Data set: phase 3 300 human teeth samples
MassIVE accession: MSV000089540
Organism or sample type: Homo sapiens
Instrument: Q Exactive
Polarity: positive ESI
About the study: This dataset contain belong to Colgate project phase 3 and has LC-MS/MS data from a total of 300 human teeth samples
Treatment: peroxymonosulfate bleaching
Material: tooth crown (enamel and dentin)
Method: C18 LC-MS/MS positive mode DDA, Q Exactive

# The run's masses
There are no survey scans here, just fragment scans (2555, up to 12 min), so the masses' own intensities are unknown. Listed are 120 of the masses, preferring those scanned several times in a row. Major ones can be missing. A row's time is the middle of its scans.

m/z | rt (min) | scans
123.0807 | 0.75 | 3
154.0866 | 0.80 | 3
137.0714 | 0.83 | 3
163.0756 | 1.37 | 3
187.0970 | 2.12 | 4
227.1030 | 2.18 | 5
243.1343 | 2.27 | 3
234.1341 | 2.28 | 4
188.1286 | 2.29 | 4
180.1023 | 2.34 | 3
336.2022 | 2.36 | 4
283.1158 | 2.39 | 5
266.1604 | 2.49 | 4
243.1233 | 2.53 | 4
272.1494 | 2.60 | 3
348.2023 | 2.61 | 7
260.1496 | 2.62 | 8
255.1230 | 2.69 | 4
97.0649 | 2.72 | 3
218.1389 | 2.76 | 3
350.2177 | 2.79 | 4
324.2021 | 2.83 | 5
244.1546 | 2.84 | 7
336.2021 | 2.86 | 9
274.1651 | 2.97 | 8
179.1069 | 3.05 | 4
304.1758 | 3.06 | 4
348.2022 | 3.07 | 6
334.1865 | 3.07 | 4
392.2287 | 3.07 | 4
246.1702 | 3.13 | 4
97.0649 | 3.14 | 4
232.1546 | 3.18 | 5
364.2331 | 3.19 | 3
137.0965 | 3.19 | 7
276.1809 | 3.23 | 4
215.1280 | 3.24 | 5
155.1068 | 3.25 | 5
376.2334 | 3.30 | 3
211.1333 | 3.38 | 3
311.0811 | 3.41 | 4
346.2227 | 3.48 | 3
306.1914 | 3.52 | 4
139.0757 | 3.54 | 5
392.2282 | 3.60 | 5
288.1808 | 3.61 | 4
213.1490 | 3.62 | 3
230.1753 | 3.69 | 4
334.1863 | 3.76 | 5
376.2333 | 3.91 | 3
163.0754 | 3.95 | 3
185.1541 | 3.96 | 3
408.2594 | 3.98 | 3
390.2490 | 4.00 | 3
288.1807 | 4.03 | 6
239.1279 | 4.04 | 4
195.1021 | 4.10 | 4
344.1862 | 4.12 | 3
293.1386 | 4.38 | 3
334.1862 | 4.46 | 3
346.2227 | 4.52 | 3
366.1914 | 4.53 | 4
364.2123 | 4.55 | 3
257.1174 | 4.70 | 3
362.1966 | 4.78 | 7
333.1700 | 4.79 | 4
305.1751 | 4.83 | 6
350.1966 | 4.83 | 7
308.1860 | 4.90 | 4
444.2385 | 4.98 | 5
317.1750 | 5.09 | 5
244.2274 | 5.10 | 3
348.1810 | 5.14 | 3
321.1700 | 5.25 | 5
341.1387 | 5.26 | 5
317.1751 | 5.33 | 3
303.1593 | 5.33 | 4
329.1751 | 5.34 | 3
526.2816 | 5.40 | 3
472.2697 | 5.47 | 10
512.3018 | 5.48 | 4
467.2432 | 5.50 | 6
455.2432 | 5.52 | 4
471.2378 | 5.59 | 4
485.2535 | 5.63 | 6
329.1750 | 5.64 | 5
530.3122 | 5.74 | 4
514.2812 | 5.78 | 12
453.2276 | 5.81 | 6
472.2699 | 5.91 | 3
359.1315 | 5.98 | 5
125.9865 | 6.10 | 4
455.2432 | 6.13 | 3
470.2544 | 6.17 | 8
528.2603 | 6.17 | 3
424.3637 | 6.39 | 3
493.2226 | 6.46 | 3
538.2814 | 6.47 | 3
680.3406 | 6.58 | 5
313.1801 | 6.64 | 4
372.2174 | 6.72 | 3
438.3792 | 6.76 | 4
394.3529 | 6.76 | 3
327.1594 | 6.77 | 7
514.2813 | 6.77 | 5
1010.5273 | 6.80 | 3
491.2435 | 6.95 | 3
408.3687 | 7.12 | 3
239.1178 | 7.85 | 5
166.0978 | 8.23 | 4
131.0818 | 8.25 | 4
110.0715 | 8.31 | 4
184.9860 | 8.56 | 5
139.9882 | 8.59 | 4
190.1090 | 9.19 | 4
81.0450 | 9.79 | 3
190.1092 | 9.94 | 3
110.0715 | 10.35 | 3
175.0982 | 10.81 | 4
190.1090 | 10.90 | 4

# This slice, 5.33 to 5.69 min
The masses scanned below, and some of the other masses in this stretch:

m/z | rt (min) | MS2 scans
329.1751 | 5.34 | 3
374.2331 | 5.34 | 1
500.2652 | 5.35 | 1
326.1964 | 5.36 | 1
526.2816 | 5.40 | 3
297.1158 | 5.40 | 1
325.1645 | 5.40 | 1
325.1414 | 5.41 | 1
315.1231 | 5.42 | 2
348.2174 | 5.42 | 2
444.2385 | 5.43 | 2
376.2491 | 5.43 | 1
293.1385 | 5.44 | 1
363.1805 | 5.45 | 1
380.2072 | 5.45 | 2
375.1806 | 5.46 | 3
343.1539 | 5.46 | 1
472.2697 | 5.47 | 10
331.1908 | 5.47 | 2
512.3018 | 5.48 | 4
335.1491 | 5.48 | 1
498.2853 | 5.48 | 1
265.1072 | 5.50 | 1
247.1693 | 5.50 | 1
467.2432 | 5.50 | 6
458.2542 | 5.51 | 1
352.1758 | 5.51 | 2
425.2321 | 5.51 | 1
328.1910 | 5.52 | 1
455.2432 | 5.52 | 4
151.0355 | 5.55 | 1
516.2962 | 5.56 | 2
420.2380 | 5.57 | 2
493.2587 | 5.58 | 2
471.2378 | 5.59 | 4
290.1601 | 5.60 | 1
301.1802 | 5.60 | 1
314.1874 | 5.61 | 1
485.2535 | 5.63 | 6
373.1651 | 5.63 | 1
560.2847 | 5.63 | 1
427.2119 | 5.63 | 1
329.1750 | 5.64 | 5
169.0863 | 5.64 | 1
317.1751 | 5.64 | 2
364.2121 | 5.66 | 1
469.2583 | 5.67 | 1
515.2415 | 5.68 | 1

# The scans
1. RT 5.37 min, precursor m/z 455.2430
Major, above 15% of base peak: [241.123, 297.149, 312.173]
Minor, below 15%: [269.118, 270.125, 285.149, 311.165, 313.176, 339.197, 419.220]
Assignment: Tentative composition C27H35O6+. Estimated probability 0.55.
Annotated peaks: 241.123 C16H17O2+; 269.118 C17H17O3+; 285.149 C18H21O3+; 297.149 C19H21O3+; 311.165 C20H23O3+; 312.173 C20H24O3+•; 339.197 C22H27O3+

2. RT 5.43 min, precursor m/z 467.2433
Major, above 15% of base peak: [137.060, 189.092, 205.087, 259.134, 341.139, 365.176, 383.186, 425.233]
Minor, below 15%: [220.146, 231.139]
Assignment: Likely formula C28H34O6 ([M+H]+, ion C28H35O6+). Estimated probability 0.86.
Annotated peaks: 137.060 C8H9O2+; 189.092 C12H13O2+; 205.087 C12H13O3+; 220.146 C14H20O2+•; 231.139 C15H19O2+; 259.134 C16H19O3+; 341.139 C20H21O5+; 365.176 C23H25O4+; 383.186 C23H27O5+ loss of C5H8O; 425.233 C26H33O5+ loss of C2H2O

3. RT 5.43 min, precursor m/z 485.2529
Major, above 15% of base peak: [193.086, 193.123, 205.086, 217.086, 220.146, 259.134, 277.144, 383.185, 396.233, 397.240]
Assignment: Likely formula C28H36O7 ([M+H]+, ion C28H37O7+). Estimated probability 0.85.
Structure candidates for C28H36O7 [M+H]+, most likely first: CCCc1c(OCCCOc2ccc(C(C)=O)c(OC)c2CCC)ccc2c1OC(C(=O)O)CC2: 0.39; none of these: 0.61
Annotated peaks: 193.086 C11H13O3+; 193.123 C12H17O2+; 205.086 C12H13O3+; 217.086 C13H13O3+; 220.146 C14H20O2+•; 259.134 C16H19O3+; 277.144 C16H21O4+; 383.185 C23H27O5+; 397.240 C25H33O4+ loss of C3H4O3

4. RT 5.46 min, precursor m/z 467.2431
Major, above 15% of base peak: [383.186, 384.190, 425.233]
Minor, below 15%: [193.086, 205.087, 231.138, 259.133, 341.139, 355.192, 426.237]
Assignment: Tentative composition C28H35O6+. Estimated probability 0.84.
Annotated peaks: 193.086 C11H13O3+; 205.087 C12H13O3+; 231.138 C15H19O2+; 259.133 C16H19O3+; 341.139 C20H21O5+; 355.192 C22H27O4+; 383.186 C23H27O5+ loss of C5H8O; 425.233 C26H33O5+ loss of C2H2O

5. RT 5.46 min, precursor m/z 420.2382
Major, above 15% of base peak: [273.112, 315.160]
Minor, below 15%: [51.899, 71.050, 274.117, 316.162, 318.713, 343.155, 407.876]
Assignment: Candidate ion formulas, none certain: C23H34NO6+ 0.65. Assuming C23H34NO6+: fragments: 343.155 C20H23O5+, 315.160 C19H23O4+, 273.112 C16H17O4+, 71.050 C4H7O+.

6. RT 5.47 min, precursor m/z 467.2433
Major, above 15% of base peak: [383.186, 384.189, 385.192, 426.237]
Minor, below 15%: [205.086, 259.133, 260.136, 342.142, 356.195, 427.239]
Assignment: Tentative composition C28H35O6+. This scan alone may not settle the call.

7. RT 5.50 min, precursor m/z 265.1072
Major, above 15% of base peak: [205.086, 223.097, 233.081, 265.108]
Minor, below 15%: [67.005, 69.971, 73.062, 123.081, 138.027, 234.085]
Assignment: Likely formula C14H16O5 ([M+H]+, ion C14H17O5+). Estimated probability 0.85.
Annotated peaks: 205.086 C12H13O3+ loss of C2H4O2; 223.097 C12H15O4+ loss of C2H2O; 233.081 C13H13O4+ loss of CH4O; 265.108 precursor

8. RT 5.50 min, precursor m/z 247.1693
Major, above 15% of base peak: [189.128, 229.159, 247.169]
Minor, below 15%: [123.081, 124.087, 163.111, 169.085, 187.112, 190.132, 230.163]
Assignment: Tentative composition C16H23O2+. The call may need more than this one scan. Estimated probability 0.72.
Annotated peaks: 189.128 C13H17O+ loss of C3H6O; 229.159 C16H21O+ loss of H2O; 247.169 precursor

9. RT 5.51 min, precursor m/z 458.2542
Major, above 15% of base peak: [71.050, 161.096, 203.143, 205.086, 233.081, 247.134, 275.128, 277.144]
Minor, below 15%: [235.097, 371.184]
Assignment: Tentative composition C26H36NO6+. This scan alone may not settle the call. Estimated probability 0.74.
Annotated peaks: 71.050 C4H7O+; 161.096 C11H13O+; 203.143 C14H19O+; 205.086 C12H13O3+; 233.081 C13H13O4+; 235.097 C13H15O4+; 247.134 C15H19O3+; 275.128 C16H19O4+; 277.144 C16H21O4+

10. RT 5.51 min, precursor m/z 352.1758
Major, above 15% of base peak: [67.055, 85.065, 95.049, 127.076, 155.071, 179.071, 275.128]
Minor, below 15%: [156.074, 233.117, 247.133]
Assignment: Likely formula C18H22O6 ([M+NH4]+, ion C18H26NO6+). Estimated probability 0.97.
Annotated peaks: 67.055 C5H7+; 85.065 C5H9O+; 95.049 C6H7O+; 127.076 C7H11O2+; 155.071 C8H11O3+; 179.071 C10H11O3+; 233.117 C14H17O3+; 247.133 C15H19O3+; 275.128 C16H19O4+ loss of C2H7NO2

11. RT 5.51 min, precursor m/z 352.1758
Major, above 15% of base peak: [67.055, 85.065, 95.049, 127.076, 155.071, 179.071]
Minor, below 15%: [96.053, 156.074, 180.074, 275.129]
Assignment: Likely formula C18H22O6 ([M+NH4]+, ion C18H26NO6+). Estimated probability 0.97.
Annotated peaks: 67.055 C5H7+; 85.065 C5H9O+; 95.049 C6H7O+; 127.076 C7H11O2+; 155.071 C8H11O3+; 179.071 C10H11O3+; 275.129 C16H19O4+ loss of C2H7NO2

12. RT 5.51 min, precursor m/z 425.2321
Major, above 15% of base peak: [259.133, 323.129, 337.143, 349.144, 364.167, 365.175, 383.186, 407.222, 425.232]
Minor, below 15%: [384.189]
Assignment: Composition C26H33O5+; not identified further. Estimated probability 0.99.
Annotated peaks: 259.133 C16H19O3+; 323.129 C20H19O4+; 337.143 C21H21O4+ loss of C5H12O; 364.167 C23H24O4+•; 365.175 C23H25O4+ loss of C3H8O; 383.186 C23H27O5+ loss of C3H6; 407.222 C26H31O4+ loss of H2O; 425.232 precursor

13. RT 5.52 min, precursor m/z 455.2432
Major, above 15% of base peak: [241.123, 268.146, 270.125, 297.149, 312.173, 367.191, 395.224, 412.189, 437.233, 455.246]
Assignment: Likely formula C27H34O6 ([M+H]+, ion C27H35O6+). Estimated probability 0.87.
Annotated peaks: 241.123 C16H17O2+; 268.146 C18H20O2+•; 270.125 C17H18O3+•; 297.149 C19H21O3+; 312.173 C20H24O3+•; 367.191 C23H27O4+ loss of C4H8O2; 395.224 C25H31O4+ loss of C2H4O2; 412.189 C24H28O6+•; 437.233 C27H33O5+ loss of H2O; 455.246 precursor

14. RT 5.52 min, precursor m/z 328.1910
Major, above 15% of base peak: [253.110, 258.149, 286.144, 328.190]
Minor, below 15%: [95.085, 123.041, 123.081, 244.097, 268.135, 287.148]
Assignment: Composition C20H26NO3+; not identified further. Estimated probability 0.96.
Annotated peaks: 95.085 C7H11+; 244.097 C14H14NO3+ loss of C6H12; 253.110 C16H15NO2+•; 258.149 C16H20NO2+ loss of C4H6O; 268.135 C17H18NO2+ loss of C3H8O; 286.144 C17H20NO3+ loss of C3H6; 328.190 precursor

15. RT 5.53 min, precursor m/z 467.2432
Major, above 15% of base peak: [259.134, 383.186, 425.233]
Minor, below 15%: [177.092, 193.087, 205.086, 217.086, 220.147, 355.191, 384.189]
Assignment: Tentative composition C28H35O6+. Estimated probability 0.84.
Annotated peaks: 177.092 C11H13O2+; 193.087 C11H13O3+; 205.086 C12H13O3+; 217.086 C13H13O3+; 259.134 C16H19O3+; 355.191 C22H27O4+; 383.186 C23H27O5+ loss of C5H8O; 425.233 C26H33O5+ loss of C2H2O

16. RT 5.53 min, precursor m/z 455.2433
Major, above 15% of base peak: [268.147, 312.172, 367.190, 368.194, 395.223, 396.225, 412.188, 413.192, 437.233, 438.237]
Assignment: Likely formula C27H34O6 ([M+H]+, ion C27H35O6+). Estimated probability 0.85.
Annotated peaks: 268.147 C18H20O2+•; 312.172 C20H24O3+•; 367.190 C23H27O4+ loss of C4H8O2; 395.223 C25H31O4+ loss of C2H4O2; 412.188 C24H28O6+•; 437.233 C27H33O5+ loss of H2O

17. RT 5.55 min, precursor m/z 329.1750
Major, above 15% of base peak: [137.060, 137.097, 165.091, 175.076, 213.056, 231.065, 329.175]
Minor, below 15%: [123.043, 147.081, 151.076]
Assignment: Composition C20H25O4+; not identified further. Estimated probability 1.00.
Annotated peaks: 137.060 C8H9O2+; 137.097 C9H13O+; 147.081 C10H11O+; 151.076 C9H11O2+; 165.091 C10H13O2+; 175.076 C11H11O2+; 213.056 C13H9O3+; 231.065 C13H11O4+ loss of C7H14; 329.175 precursor

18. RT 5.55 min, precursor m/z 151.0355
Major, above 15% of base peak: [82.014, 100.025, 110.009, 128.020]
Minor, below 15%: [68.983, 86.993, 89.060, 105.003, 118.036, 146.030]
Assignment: Reads as magnesium adduct ion (MgC5H7N2O2+). Estimated probability 0.79.

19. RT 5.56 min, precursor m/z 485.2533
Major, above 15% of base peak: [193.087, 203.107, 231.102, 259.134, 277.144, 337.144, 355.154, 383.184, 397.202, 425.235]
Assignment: Likely formula C28H36O7 ([M+H]+, ion C28H37O7+). Estimated probability 0.92.
Structure candidates for C28H36O7 [M+H]+, most likely first: CCCc1c(OCCCOc2ccc(C(C)=O)c(OC)c2CCC)ccc2c1OC(C(=O)O)CC2: 0.10; none of these: 0.90
Annotated peaks: 193.087 C11H13O3+; 203.107 C13H15O2+; 231.102 C14H15O3+; 259.134 C16H19O3+; 277.144 C16H21O4+; 337.144 C21H21O4+; 355.154 C21H23O5+; 397.202 C24H29O5+ loss of C4H8O2; 425.235 C26H33O5+ loss of C2H4O2

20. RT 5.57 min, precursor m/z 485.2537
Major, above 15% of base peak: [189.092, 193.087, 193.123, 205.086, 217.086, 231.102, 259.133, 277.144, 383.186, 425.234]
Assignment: Likely formula C28H36O7 ([M+H]+, ion C28H37O7+). Estimated probability 0.87.
Structure candidates for C28H36O7 [M+H]+, most likely first: CCCc1c(OCCCOc2ccc(C(C)=O)c(OC)c2CCC)ccc2c1OC(C(=O)O)CC2: 0.39; none of these: 0.61
Annotated peaks: 189.092 C12H13O2+; 193.087 C11H13O3+; 193.123 C12H17O2+; 205.086 C12H13O3+; 217.086 C13H13O3+; 231.102 C14H15O3+; 259.133 C16H19O3+; 277.144 C16H21O4+; 383.186 C23H27O5+; 425.234 C26H33O5+ loss of C2H4O2

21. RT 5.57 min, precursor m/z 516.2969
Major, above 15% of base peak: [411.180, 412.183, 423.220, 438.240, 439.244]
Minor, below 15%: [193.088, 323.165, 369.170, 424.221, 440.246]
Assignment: Likely formula C29H38O7 ([M+NH4]+, ion C29H42NO7+).

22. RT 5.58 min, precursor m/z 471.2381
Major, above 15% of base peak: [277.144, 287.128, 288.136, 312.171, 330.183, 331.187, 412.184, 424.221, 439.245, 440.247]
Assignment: Tentative composition C27H35O7+. This ion alone may not settle the call. Estimated probability 0.54.
Annotated peaks: 277.144 C16H21O4+; 287.128 C17H19O4+; 288.136 C17H20O4+•; 312.171 C20H24O3+•; 330.183 C20H26O4+•

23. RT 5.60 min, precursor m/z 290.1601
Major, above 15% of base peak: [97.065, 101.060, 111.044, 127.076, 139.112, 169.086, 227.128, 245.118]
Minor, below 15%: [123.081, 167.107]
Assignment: Likely formula C13H20O6 ([M+NH4]+, ion C13H24NO6+). Estimated probability 0.91.
Annotated peaks: 97.065 C6H9O+; 101.060 C5H9O2+; 111.044 C6H7O2+; 127.076 C7H11O2+; 139.112 C9H15O+; 167.107 C10H15O2+; 169.086 C9H13O3+; 227.128 C12H19O4+ loss of CH5NO2

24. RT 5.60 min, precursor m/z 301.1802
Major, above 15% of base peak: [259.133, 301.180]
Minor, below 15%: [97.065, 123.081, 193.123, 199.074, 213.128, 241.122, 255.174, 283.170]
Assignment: Composition C19H25O3+; not identified further. Estimated probability 0.97.
Annotated peaks: 97.065 C6H9O+; 193.123 C12H17O2+; 213.128 C15H17O+ loss of C4H8O2; 241.122 C16H17O2+ loss of C3H8O; 259.133 C16H19O3+ loss of C3H6; 283.170 C19H23O2+ loss of H2O; 301.180 precursor

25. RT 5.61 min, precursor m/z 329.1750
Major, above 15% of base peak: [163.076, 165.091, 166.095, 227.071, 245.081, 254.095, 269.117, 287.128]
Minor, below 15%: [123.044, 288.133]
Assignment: Composition C20H25O4+; not identified further. Estimated probability 1.00.
Annotated peaks: 123.044 C7H7O2+; 163.076 C10H11O2+; 165.091 C10H13O2+; 227.071 C14H11O3+; 245.081 C14H13O4+ loss of C6H12; 254.095 C16H14O3+•; 269.117 C17H17O3+ loss of C3H8O; 287.128 C17H19O4+ loss of C3H6

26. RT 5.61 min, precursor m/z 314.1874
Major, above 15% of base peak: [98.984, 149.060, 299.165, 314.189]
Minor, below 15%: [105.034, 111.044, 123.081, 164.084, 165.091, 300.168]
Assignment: Candidate ion formulas, none certain: C18H24N3O2+ 0.54. Top candidate: [M+H]+ of C18H23N3O2. Assuming C18H24N3O2+: peaks explained: 165.091 C10H13O2+, 149.060 C9H9O2+, 111.044 C6H7O2+, 105.034 C7H5O+.

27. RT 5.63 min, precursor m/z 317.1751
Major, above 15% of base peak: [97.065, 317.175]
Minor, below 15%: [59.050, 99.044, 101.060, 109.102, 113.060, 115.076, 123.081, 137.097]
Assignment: Composition C19H25O4+; not identified further. Estimated probability 0.90.
Annotated peaks: 59.050 C3H7O+; 97.065 C6H9O+; 99.044 C5H7O2+; 101.060 C5H9O2+; 109.102 C8H13+; 113.060 C6H9O2+; 115.076 C6H11O2+; 137.097 C9H13O+; 317.175 precursor

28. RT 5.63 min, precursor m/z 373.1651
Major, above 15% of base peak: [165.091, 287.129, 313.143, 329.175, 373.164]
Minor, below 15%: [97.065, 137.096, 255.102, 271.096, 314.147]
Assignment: Tentative composition C21H25O6+. Estimated probability 0.80.
Annotated peaks: 97.065 C6H9O+; 137.096 C9H13O+; 165.091 C10H13O2+; 255.102 C16H15O3+; 271.096 C16H15O4+; 287.129 C17H19O4+ loss of C4H6O2; 313.143 C19H21O4+ loss of C2H4O2; 329.175 C20H25O4+ loss of CO2; 373.164 precursor

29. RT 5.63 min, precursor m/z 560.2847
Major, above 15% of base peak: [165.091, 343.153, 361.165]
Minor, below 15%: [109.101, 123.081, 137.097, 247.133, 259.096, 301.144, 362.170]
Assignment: By mass alone: 137.097 C9H13O+, 109.101 C8H13+. Candidate ion formulas, none certain: C28H43NNaO9+ 0.09.

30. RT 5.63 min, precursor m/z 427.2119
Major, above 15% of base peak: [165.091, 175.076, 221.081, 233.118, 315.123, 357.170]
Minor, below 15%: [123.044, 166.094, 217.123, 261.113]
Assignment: Tentative composition C25H31O6+. This ion alone may not settle the call. Estimated probability 0.61.
Annotated peaks: 123.044 C7H7O2+; 165.091 C10H13O2+; 175.076 C11H11O2+; 217.123 C14H17O2+; 221.081 C12H13O4+; 233.118 C14H17O3+; 261.113 C15H17O4+; 315.123 C18H19O5+; 357.170 C21H25O5+ loss of C4H6O

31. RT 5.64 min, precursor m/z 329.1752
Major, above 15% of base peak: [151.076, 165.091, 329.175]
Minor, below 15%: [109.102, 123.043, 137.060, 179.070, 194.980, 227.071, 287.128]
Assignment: Composition C20H25O4+; not identified further. Estimated probability 1.00.
Annotated peaks: 109.102 C8H13+; 137.060 C8H9O2+; 151.076 C9H11O2+; 165.091 C10H13O2+; 179.070 C10H11O3+; 227.071 C14H11O3+; 287.128 C17H19O4+ loss of C3H6; 329.175 precursor

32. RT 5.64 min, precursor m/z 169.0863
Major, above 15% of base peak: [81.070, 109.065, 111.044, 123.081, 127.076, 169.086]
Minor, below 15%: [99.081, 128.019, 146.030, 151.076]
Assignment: Composition C9H13O3+; not identified further. Estimated probability 1.00.
Annotated peaks: 81.070 C6H9+ loss of C3H4O3; 99.081 C6H11O+ loss of C3H2O2; 109.065 C7H9O+ loss of C2H4O2; 111.044 C6H7O2+ loss of C3H6O; 127.076 C7H11O2+ loss of C2H2O; 151.076 C9H11O2+ loss of H2O; 169.086 precursor

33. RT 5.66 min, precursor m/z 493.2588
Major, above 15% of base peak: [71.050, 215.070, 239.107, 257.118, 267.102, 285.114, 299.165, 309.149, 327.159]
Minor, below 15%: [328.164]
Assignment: By mass alone: 71.050 C4H7O+.

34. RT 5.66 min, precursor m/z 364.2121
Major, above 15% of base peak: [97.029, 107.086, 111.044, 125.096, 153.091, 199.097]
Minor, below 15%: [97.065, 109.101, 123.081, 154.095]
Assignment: Tentative composition C20H30NO5+. Estimated probability 0.89.
Annotated peaks: 97.029 C5H5O2+; 97.065 C6H9O+; 107.086 C8H11+; 109.101 C8H13+; 111.044 C6H7O2+; 125.096 C8H13O+; 153.091 C9H13O2+; 199.097 C10H15O4+

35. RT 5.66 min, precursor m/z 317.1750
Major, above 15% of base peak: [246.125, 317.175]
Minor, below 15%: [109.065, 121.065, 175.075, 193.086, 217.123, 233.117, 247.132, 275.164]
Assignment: Likely formula C19H24O4 ([M+H]+, ion C19H25O4+). Estimated probability 0.74.
Annotated peaks: 109.065 C7H9O+; 121.065 C8H9O+; 175.075 C11H11O2+; 193.086 C11H13O3+; 217.123 C14H17O2+; 233.117 C14H17O3+ loss of C5H8O; 246.125 C15H18O3+•; 275.164 C17H23O3+ loss of C2H2O; 317.175 precursor

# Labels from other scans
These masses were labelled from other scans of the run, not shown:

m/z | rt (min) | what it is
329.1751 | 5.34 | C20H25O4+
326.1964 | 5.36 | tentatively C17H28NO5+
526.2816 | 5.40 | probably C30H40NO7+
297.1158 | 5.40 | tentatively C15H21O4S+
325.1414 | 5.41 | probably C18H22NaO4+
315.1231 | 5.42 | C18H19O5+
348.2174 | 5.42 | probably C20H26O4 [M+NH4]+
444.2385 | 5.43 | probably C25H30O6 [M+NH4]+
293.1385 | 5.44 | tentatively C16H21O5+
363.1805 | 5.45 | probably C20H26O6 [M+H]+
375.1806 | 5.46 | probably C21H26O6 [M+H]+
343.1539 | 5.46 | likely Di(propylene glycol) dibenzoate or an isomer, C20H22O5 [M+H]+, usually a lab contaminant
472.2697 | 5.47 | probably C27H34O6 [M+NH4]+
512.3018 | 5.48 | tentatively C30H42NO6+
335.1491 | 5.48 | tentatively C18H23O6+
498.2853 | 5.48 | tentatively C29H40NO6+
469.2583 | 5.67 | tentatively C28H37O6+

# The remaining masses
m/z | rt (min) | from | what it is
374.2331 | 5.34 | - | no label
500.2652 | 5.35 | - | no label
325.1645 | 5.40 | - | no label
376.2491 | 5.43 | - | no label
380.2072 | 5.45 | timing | probably [M+NH4]+ of the molecule that gives 363.1805 (C20H26O6)
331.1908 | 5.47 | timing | probably [M+H]+ of the molecule that gives 348.2174 (C20H26O4)
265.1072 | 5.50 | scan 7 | probably C14H16O5 [M+H]+
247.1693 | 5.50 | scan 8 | tentatively C16H23O2+
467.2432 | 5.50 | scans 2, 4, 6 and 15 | probably C28H34O6 [M+H]+
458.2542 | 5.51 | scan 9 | tentatively C26H36NO6+
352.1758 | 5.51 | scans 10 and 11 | probably C18H22O6 [M+NH4]+
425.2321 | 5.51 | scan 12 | C26H33O5+
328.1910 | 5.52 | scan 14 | C20H26NO3+
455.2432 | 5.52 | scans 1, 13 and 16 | probably C27H34O6 [M+H]+
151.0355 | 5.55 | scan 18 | probably a magnesium adduct ion
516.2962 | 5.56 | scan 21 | probably C29H38O7 [M+NH4]+
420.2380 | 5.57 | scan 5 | no label
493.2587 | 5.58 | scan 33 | no label
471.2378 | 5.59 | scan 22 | tentatively C27H35O7+
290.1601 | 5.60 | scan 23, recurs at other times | probably C13H20O6 [M+NH4]+ (perhaps background, or a peak's tail)
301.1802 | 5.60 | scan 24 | C19H25O3+
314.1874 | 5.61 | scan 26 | no label
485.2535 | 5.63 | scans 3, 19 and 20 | probably C28H36O7 [M+H]+
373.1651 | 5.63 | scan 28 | tentatively C21H25O6+
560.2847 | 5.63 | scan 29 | no label
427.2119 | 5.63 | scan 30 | tentatively C25H31O6+
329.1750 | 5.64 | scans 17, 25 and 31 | C20H25O4+
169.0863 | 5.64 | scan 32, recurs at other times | C9H13O3+ (perhaps background, or a peak's tail)
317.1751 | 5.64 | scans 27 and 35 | probably C19H24O4 [M+H]+
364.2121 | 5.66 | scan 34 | tentatively C20H30NO5+
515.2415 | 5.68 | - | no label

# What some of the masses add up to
- At 5.42 min, 2 masses probably come from one molecule, C20H26O4: 348.2174 [M+NH4]+ and 331.1908 [M+H]+.
- At 5.45 min, 2 masses probably come from one molecule, C20H26O6: 363.1805 [M+H]+ and 380.2072 [M+NH4]+.